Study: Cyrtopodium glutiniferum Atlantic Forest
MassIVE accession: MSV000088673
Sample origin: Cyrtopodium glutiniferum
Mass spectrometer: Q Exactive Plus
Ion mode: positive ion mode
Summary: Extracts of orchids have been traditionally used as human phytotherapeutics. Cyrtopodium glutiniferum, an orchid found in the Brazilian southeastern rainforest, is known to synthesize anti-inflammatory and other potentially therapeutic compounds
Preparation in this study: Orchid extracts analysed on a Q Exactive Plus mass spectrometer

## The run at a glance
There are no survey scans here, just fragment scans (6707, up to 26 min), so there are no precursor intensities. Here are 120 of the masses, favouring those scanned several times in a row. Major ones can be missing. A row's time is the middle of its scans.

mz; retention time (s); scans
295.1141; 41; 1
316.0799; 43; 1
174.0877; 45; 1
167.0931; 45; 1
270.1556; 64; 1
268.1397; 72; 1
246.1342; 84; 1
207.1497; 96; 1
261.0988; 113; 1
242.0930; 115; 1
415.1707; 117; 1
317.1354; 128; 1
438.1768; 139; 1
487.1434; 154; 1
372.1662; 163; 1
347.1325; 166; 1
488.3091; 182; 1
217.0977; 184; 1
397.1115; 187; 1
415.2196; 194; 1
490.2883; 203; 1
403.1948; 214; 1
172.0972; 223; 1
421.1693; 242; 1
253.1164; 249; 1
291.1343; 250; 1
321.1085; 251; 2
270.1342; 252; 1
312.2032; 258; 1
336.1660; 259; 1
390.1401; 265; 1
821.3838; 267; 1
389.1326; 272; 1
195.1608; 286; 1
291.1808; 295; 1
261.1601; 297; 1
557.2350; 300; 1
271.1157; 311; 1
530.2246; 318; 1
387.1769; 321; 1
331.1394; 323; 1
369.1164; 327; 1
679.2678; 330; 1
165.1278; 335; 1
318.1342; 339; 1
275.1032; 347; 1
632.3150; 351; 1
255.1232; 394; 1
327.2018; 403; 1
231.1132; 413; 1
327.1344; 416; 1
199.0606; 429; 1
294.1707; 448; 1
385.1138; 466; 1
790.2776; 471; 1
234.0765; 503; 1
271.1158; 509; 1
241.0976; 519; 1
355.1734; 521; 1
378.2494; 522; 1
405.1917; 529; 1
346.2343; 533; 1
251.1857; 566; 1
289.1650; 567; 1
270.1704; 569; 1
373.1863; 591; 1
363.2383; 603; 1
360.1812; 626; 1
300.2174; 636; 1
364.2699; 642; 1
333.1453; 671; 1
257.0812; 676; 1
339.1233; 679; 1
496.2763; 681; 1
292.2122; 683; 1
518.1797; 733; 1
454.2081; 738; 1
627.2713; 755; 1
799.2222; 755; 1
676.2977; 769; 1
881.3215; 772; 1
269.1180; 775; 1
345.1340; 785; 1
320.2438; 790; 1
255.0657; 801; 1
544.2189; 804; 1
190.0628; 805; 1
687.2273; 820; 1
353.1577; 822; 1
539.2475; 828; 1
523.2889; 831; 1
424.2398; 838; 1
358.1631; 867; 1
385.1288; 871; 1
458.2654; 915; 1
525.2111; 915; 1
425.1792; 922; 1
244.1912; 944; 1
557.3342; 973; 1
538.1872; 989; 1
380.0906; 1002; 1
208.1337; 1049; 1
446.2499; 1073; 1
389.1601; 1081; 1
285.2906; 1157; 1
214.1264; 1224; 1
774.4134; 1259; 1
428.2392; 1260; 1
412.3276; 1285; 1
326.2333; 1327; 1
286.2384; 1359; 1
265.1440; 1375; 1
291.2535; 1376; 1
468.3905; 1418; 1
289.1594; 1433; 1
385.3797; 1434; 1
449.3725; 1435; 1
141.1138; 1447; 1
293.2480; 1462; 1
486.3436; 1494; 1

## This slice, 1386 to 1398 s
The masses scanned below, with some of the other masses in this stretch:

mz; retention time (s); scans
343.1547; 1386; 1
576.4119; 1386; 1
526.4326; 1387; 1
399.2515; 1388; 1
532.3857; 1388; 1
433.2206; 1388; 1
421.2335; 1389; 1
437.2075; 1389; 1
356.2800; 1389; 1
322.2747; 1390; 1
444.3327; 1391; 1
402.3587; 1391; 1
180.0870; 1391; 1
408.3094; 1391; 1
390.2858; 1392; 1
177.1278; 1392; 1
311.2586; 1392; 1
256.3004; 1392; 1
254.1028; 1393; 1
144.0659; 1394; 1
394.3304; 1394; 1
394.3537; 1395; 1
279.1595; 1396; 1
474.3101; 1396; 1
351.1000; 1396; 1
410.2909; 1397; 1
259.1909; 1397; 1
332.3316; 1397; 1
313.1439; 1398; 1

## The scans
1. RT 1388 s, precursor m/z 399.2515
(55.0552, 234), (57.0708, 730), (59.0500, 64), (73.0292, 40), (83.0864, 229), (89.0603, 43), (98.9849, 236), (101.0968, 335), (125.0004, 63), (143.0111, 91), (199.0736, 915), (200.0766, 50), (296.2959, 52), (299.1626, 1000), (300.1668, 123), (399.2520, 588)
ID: Level 2: Tri(butoxyethyl)phosphate | C18H39O7P | [M+H]+ | C(COCCCC)OP(=O)(OCCOCCCC)OCCOCCCC. Belongs to Organic phosphoric acids and derivatives.
Peaks:
- 399.2520 = precursor
- 299.1626 = C12H28O6P+ (C6H12O lost)
- 199.0736 = C6H16O5P+
- 143.0111 = C2H8O5P+
- 125.0004 = C2H6O4P+
- 101.0968 = C6H13O+
- 98.9849 = H4O4P+
- 89.0603 = C4H9O2+
- 83.0864 = C6H11+
- 59.0500 = C3H7O+
- 57.0708 = C4H9+
- 55.0552 = C4H7+

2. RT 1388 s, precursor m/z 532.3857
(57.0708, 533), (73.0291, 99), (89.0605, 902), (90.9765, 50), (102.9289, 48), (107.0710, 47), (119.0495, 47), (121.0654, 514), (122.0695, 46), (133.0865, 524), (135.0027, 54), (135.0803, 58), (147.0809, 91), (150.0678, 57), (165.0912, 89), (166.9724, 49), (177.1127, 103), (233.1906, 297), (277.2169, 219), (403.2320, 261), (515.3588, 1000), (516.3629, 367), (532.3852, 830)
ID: Composition C28H54NO8+; not identified further. Class: Benzene and substituted derivatives.
Peaks:
- 532.3852 = precursor
- 277.2169 = C18H29O2+
- 233.1906 = C16H25O+
- 165.0912 = C10H13O2+
- 147.0809 = C10H11O+
- 135.0803 = C9H11O+
- 121.0654 = C8H9O+
- 119.0495 = C8H7O+
- 107.0710 = C4H11O3+
- 73.0291 = C3H5O2+
- 57.0708 = C4H9+

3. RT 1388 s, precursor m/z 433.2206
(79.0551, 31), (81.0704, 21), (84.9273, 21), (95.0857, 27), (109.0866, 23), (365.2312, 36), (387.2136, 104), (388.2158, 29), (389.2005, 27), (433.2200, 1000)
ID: Tentative composition C22H34NaO7+.

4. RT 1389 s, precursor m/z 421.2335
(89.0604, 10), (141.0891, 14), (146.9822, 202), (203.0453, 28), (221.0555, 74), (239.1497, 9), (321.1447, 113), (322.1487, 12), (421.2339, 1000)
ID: Elutes with scan 1, and the two masses fit one molecule, C18H39O7P, as [M+H]+ there and [M+Na]+ here. That would make the ion C18H39NaO7P+.
Candidates for C18H39O7P [M+Na]+, with the chance of each:
- Tri(butoxyethyl)phosphate, CCCCOCCOP(=O)(OCCOCCCC)OCCOCCCC (17%)
- something else (83%)
Peaks:
- 421.2339 = precursor
- 321.1447 = C12H27NaO6P+ (C6H12O lost)
- 221.0555 = C6H15NaO5P+
- 203.0453 = C6H13NaO4P+
- 146.9822 = C2H5NaO4P+
- 141.0891 = C6H14NaO2+
- 89.0604 = C4H9O2+

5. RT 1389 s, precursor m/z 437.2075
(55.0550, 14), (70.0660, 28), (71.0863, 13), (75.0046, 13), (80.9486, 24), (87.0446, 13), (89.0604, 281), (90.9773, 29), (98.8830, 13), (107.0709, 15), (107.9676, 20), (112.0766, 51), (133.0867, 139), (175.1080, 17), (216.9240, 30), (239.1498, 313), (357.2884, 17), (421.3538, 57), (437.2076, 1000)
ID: Appears at about the same time as scan 1, and the two masses fit one molecule, C18H39O7P, as [M+H]+ there and [M+K]+ here. So this ion is probably C18H39KO7P+.

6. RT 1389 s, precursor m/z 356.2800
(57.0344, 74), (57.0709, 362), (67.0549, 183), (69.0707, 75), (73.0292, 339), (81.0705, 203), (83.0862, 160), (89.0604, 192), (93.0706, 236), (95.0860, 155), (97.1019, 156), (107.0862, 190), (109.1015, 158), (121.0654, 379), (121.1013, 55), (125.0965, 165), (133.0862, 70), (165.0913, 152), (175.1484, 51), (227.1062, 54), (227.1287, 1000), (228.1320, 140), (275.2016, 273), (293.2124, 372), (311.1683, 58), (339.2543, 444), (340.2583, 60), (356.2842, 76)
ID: Composition C20H38NO4+; not identified further.
Peaks:
- 356.2842 = precursor
- 339.2543 = C20H35O4+ (NH3 lost)
- 293.2124 = C18H29O3+
- 275.2016 = C18H27O2+
- 227.1287 = C12H19O4+ (C8H19N lost)
- 175.1484 = C13H19+
- 165.0913 = C10H13O2+
- 125.0965 = C8H13O+
- 121.1013 = C9H13+
- 121.0654 = C8H9O+
- 109.1015 = C8H13+
- 107.0862 = C8H11+
- 97.1019 = C7H13+
- 95.0860 = C7H11+
- 93.0706 = C7H9+
- 83.0862 = C6H11+
- 81.0705 = C6H9+
- 73.0292 = C3H5O2+
- 69.0707 = C5H9+
- 67.0549 = C5H7+
- 57.0709 = C4H9+
- 57.0344 = C3H5O+

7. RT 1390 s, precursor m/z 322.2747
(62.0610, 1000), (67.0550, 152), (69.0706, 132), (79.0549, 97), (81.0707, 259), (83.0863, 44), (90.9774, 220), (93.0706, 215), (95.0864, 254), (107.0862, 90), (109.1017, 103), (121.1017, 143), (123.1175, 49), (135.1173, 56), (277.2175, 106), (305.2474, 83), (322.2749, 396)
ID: Tentatively the lipid NAE 18:3 (C20H35NO2, [M+H]+).
Peaks:
- 322.2749 = precursor
- 277.2175 = C18H29O2+ (C2H7N lost)
- 135.1173 = C10H15+ (C10H21NO2 lost)
- 123.1175 = C9H15+ (C11H21NO2 lost)
- 121.1017 = C9H13+
- 109.1017 = C8H13+
- 107.0862 = C8H11+
- 95.0864 = C7H11+
- 93.0706 = C7H9+
- 83.0863 = C6H11+
- 81.0707 = C6H9+
- 79.0549 = C6H7+
- 69.0706 = C5H9+
- 67.0550 = C5H7+
- 62.0610 = C2H8NO+

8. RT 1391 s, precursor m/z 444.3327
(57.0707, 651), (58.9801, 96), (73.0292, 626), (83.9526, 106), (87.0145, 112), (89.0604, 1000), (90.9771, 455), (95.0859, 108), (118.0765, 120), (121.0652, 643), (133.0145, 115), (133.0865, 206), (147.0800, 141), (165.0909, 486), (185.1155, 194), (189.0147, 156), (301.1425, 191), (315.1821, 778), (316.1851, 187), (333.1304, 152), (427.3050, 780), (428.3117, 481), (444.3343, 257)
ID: [M+NH4]+ of C24H42O6; best candidate, uncertain: CC(C)(C)CC(C)(C)c1ccc(OCCOCCOCCOCCOCCO)cc1. Class: Benzene and substituted derivatives.
Candidates for C24H42O6 [M+NH4]+, with the chance of each:
- CC(C)(C)CC(C)(C)c1ccc(OCCOCCOCCOCCOCCO)cc1 (53%)
- something else (47%)
Peaks:
- 444.3343 = precursor
- 315.1821 = C16H27O6+ (C8H19N lost)
- 133.0145 = C4H5O5+
- 121.0652 = C8H9O+
- 95.0859 = C7H11+
- 73.0292 = C3H5O2+
- 57.0707 = C4H9+

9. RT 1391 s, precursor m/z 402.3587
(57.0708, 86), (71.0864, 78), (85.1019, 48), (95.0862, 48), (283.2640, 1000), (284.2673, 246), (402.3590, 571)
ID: Composition C23H48NO4+; not identified further.
Candidates for C23H48NO4 [M]+, with the chance of each:
- 2-hexadecanoyloxyethyl-bis(2-hydroxyethyl)-methylazanium, CCCCCCCCCCCCCCCC(=O)OCC[N+](C)(CCO)CCO (37%)
- something else (63%)
Peaks:
- 402.3590 = precursor
- 283.2640 = C18H35O2+ (C5H13NO2 lost)
- 95.0862 = C7H11+
- 85.1019 = C6H13+
- 71.0864 = C5H11+
- 57.0708 = C4H9+

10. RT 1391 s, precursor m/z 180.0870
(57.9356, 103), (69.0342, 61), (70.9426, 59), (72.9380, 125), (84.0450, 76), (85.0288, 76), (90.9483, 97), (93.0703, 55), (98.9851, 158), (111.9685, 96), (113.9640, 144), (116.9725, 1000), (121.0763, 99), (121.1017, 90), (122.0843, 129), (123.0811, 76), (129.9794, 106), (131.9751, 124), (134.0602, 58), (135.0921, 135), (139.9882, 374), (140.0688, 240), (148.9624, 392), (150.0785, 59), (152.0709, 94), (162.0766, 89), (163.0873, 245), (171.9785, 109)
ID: Tentative composition C6H14NO5+. Some main peaks are unassigned, so the spectrum may be mixed.

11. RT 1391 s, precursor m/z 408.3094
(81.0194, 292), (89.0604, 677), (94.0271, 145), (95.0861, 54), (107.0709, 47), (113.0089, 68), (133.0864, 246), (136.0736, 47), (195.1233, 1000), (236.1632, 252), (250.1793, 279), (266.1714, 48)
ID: Tentative composition C22H43NNaO4+.
Peaks:
- 250.1793 = C13H25NNaO2+ (C9H18O2 lost)
- 236.1632 = C12H23NNaO2+ (C10H20O2 lost)
- 136.0736 = C6H11NNaO+
- 107.0709 = C4H11O3+
- 95.0861 = C7H11+
- 94.0271 = C3H5NNaO+

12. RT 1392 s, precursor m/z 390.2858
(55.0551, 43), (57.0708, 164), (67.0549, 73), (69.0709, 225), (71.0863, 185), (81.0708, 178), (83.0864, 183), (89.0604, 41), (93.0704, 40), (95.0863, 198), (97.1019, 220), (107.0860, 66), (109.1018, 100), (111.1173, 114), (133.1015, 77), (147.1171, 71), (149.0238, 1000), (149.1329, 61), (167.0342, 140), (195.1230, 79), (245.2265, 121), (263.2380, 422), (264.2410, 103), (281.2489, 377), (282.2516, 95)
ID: Tentative composition C20H40NO6+. The call may need more than this one scan.
Peaks:
- 281.2489 = C18H33O2+ (C2H7NO4 lost)
- 263.2380 = C18H31O+
- 195.1230 = C8H19O5+ (C12H21NO lost)
- 167.0342 = C8H7O4+
- 149.1329 = C11H17+
- 149.0238 = C8H5O3+
- 147.1171 = C11H15+
- 133.1015 = C10H13+
- 111.1173 = C8H15+
- 109.1018 = C8H13+
- 107.0860 = C8H11+
- 97.1019 = C7H13+
- 95.0863 = C7H11+
- 93.0704 = C7H9+
- 89.0604 = C4H9O2+
- 83.0864 = C6H11+
- 81.0708 = C6H9+
- 71.0863 = C5H11+
- 69.0709 = C5H9+
- 67.0549 = C5H7+
- 57.0708 = C4H9+
- 55.0551 = C4H7+

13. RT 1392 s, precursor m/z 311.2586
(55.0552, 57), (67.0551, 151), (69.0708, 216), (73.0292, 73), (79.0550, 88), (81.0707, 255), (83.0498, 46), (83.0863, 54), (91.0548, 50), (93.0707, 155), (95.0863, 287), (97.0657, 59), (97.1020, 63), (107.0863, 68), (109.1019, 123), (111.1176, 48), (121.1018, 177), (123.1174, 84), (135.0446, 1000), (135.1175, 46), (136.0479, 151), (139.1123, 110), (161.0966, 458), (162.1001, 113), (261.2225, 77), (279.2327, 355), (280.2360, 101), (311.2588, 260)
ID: Composition C19H35O3+; not identified further.
Peaks:
- 311.2588 = precursor
- 279.2327 = C18H31O2+ (CH4O lost)
- 261.2225 = C18H29O+
- 161.0966 = C11H13O+
- 139.1123 = C9H15O+ (C10H20O2 lost)
- 135.1175 = C10H15+ (C9H20O3 lost)
- 123.1174 = C9H15+ (C10H20O3 lost)
- 121.1018 = C9H13+ (C10H22O3 lost)
- 111.1176 = C8H15+
- 109.1019 = C8H13+
- 107.0863 = C8H11+
- 97.1020 = C7H13+
- 97.0657 = C6H9O+
- 95.0863 = C7H11+
- 93.0707 = C7H9+
- 91.0548 = C7H7+
- 83.0863 = C6H11+
- 83.0498 = C5H7O+
- 81.0707 = C6H9+
- 79.0550 = C6H7+
- 73.0292 = C3H5O2+
- 69.0708 = C5H9+
- 67.0551 = C5H7+
- 55.0552 = C4H7+

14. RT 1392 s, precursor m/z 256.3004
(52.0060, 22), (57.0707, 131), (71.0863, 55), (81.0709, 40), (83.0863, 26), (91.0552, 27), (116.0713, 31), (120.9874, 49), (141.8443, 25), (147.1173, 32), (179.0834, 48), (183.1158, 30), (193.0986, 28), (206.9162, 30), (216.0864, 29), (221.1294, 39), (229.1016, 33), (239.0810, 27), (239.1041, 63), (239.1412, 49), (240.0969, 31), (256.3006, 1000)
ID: Tentative composition C17H38N+.

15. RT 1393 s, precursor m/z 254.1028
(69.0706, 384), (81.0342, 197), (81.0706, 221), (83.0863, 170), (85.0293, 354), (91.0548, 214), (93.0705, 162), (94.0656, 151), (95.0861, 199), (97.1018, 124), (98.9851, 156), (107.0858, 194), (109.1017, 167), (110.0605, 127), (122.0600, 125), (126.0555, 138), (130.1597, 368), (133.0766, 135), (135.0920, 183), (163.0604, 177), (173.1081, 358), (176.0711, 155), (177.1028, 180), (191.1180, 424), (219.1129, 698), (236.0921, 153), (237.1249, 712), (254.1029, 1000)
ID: Composition C12H16NO5+; not identified further. Another ion of the same compound would help confirm this.
Peaks:
- 254.1029 = precursor
- 236.0921 = C12H14NO4+ (H2O lost)
- 176.0711 = C10H10NO2+ (C2H6O3 lost)
- 163.0604 = C6H11O5+ (C6H5N lost)
- 126.0555 = C6H8NO2+ (C6H8O3 lost)
- 122.0600 = C7H8NO+ (C5H8O4 lost)
- 110.0605 = C6H8NO+ (C6H8O4 lost)
- 109.1017 = C8H13+ (C4H3NO5 lost)
- 107.0858 = C8H11+ (C4H5NO5 lost)
- 97.1018 = C7H13+ (C5H3NO5 lost)
- 95.0861 = C7H11+ (C5H5NO5 lost)
- 94.0656 = C6H8N+ (C6H8O5 lost)
- 93.0705 = C7H9+ (C5H7NO5 lost)
- 91.0548 = C7H7+ (C5H9NO5 lost)
- 85.0293 = C4H5O2+ (C8H11NO3 lost)
- 83.0863 = C6H11+ (C6H5NO5 lost)
- 81.0706 = C6H9+ (C6H7NO5 lost)
- 81.0342 = C5H5O+ (C7H11NO4 lost)
- 69.0706 = C5H9+ (C7H7NO5 lost)

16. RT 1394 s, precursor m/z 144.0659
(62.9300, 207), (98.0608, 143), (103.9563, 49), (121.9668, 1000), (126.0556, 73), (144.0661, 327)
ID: Composition C6H10NO3+; not identified further. Possibly formed in the source. Some main peaks are unassigned, so the spectrum may be mixed.

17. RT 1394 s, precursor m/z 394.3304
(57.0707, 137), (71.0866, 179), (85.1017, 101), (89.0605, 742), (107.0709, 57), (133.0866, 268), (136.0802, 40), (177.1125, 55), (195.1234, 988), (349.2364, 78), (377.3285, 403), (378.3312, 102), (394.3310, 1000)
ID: By mass alone: 133.0866 C6H13O3+, 107.0709 C4H11O3+, 89.0605 C4H9O2+, 85.1017 C6H13+. Possible markers: 133.0866 (polyethylene glycol unit), 89.0605 (polyethylene glycol unit). Formula: undetermined. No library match.

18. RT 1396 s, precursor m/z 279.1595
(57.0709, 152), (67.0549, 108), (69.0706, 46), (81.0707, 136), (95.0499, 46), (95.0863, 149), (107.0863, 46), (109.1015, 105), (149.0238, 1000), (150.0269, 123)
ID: Ion C16H23O4+, likely [M+H]+ of C16H22O4; structure open. Class: Benzene and substituted derivatives.
Peaks:
- 149.0238 = C8H5O3+ (C8H18O lost)
- 109.1015 = C8H13+ (C8H10O4 lost)
- 107.0863 = C8H11+ (C8H12O4 lost)
- 95.0863 = C7H11+ (C9H12O4 lost)
- 95.0499 = C6H7O+ (C10H16O3 lost)
- 81.0707 = C6H9+ (C10H14O4 lost)
- 69.0706 = C5H9+
- 67.0549 = C5H7+
- 57.0709 = C4H9+

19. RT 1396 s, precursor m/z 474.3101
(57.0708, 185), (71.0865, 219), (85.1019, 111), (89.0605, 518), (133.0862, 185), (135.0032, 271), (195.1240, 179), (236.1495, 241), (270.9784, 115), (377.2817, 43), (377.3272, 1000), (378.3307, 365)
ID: Tentatively CCCCCCCCCCCCCOCCOCCOCCOCCOS(=O)(=O)O or a related isomer (C21H44O8S, [M+NH4]+).
Peaks:
- 377.3272 = C21H45O5+ (H3NO3S lost)
- 195.1240 = C8H19O5+
- 133.0862 = C6H13O3+
- 89.0605 = C4H9O2+
- 85.1019 = C6H13+
- 71.0865 = C5H11+
- 57.0708 = C4H9+

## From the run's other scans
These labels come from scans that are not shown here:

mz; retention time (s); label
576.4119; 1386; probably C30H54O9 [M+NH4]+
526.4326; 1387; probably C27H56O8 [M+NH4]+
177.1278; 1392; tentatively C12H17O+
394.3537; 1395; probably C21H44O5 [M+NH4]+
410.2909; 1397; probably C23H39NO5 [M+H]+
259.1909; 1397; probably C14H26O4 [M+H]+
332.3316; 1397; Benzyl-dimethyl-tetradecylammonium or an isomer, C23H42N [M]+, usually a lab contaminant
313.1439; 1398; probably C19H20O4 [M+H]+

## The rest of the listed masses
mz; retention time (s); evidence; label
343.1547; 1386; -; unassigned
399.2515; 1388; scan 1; putatively Tri(butoxyethyl)phosphate, C18H39O7P [M+H]+, usually a lab contaminant
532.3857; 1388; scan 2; C28H54NO8+
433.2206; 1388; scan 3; tentatively C22H34NaO7+
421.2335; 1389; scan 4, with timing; probably [M+Na]+ of the molecule that gives 399.2515 (putatively Tri(butoxyethyl)phosphate), usually a lab contaminant
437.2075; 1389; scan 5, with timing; probably [M+K]+ of the molecule that gives 399.2515 (putatively Tri(butoxyethyl)phosphate), usually a lab contaminant
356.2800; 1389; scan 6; C20H38NO4+
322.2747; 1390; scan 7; tentatively NAE 18:3, C20H35NO2 [M+H]+
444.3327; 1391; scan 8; tentatively CC(C)(C)CC(C)(C)c1ccc(OCCOCCOCCOCCOCCO)cc1, C24H42O6 [M+NH4]+, usually a lab contaminant
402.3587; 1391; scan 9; C23H48NO4+
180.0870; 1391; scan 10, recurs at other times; tentatively C6H14NO5+ (the spectrum may be mixed) (perhaps background, or a peak's tail)
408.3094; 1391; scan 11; tentatively C22H43NNaO4+
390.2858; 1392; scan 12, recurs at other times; tentatively C20H40NO6+ (perhaps background, or a peak's tail)
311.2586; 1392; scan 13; C19H35O3+
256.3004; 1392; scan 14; tentatively C17H38N+
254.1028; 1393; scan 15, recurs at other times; probably C12H16NO5+ (perhaps background, or a peak's tail)
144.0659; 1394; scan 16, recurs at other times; probably C6H10NO3+ (the spectrum may be mixed) (perhaps background, or a peak's tail)
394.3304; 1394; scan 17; unassigned
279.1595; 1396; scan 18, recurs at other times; probably C16H22O4 [M+H]+ (perhaps background, or a peak's tail)
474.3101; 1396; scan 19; tentatively CCCCCCCCCCCCCOCCOCCOCCOCCOS(=O)(=O)O or an isomer, C21H44O8S [M+NH4]+, usually a lab contaminant
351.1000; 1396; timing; probably [M+K]+ of the molecule that gives 313.1439 (C19H20O4)

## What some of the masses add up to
- At 1388 s, 3 masses probably come from one molecule, putatively Tri(butoxyethyl)phosphate (C18H39O7P), usually a lab contaminant: 399.2515 [M+H]+, 421.2335 [M+Na]+ and 437.2075 [M+K]+.
- At 1398 s, 2 masses probably come from one molecule, C19H20O4: 313.1439 [M+H]+ and 351.1000 [M+K]+.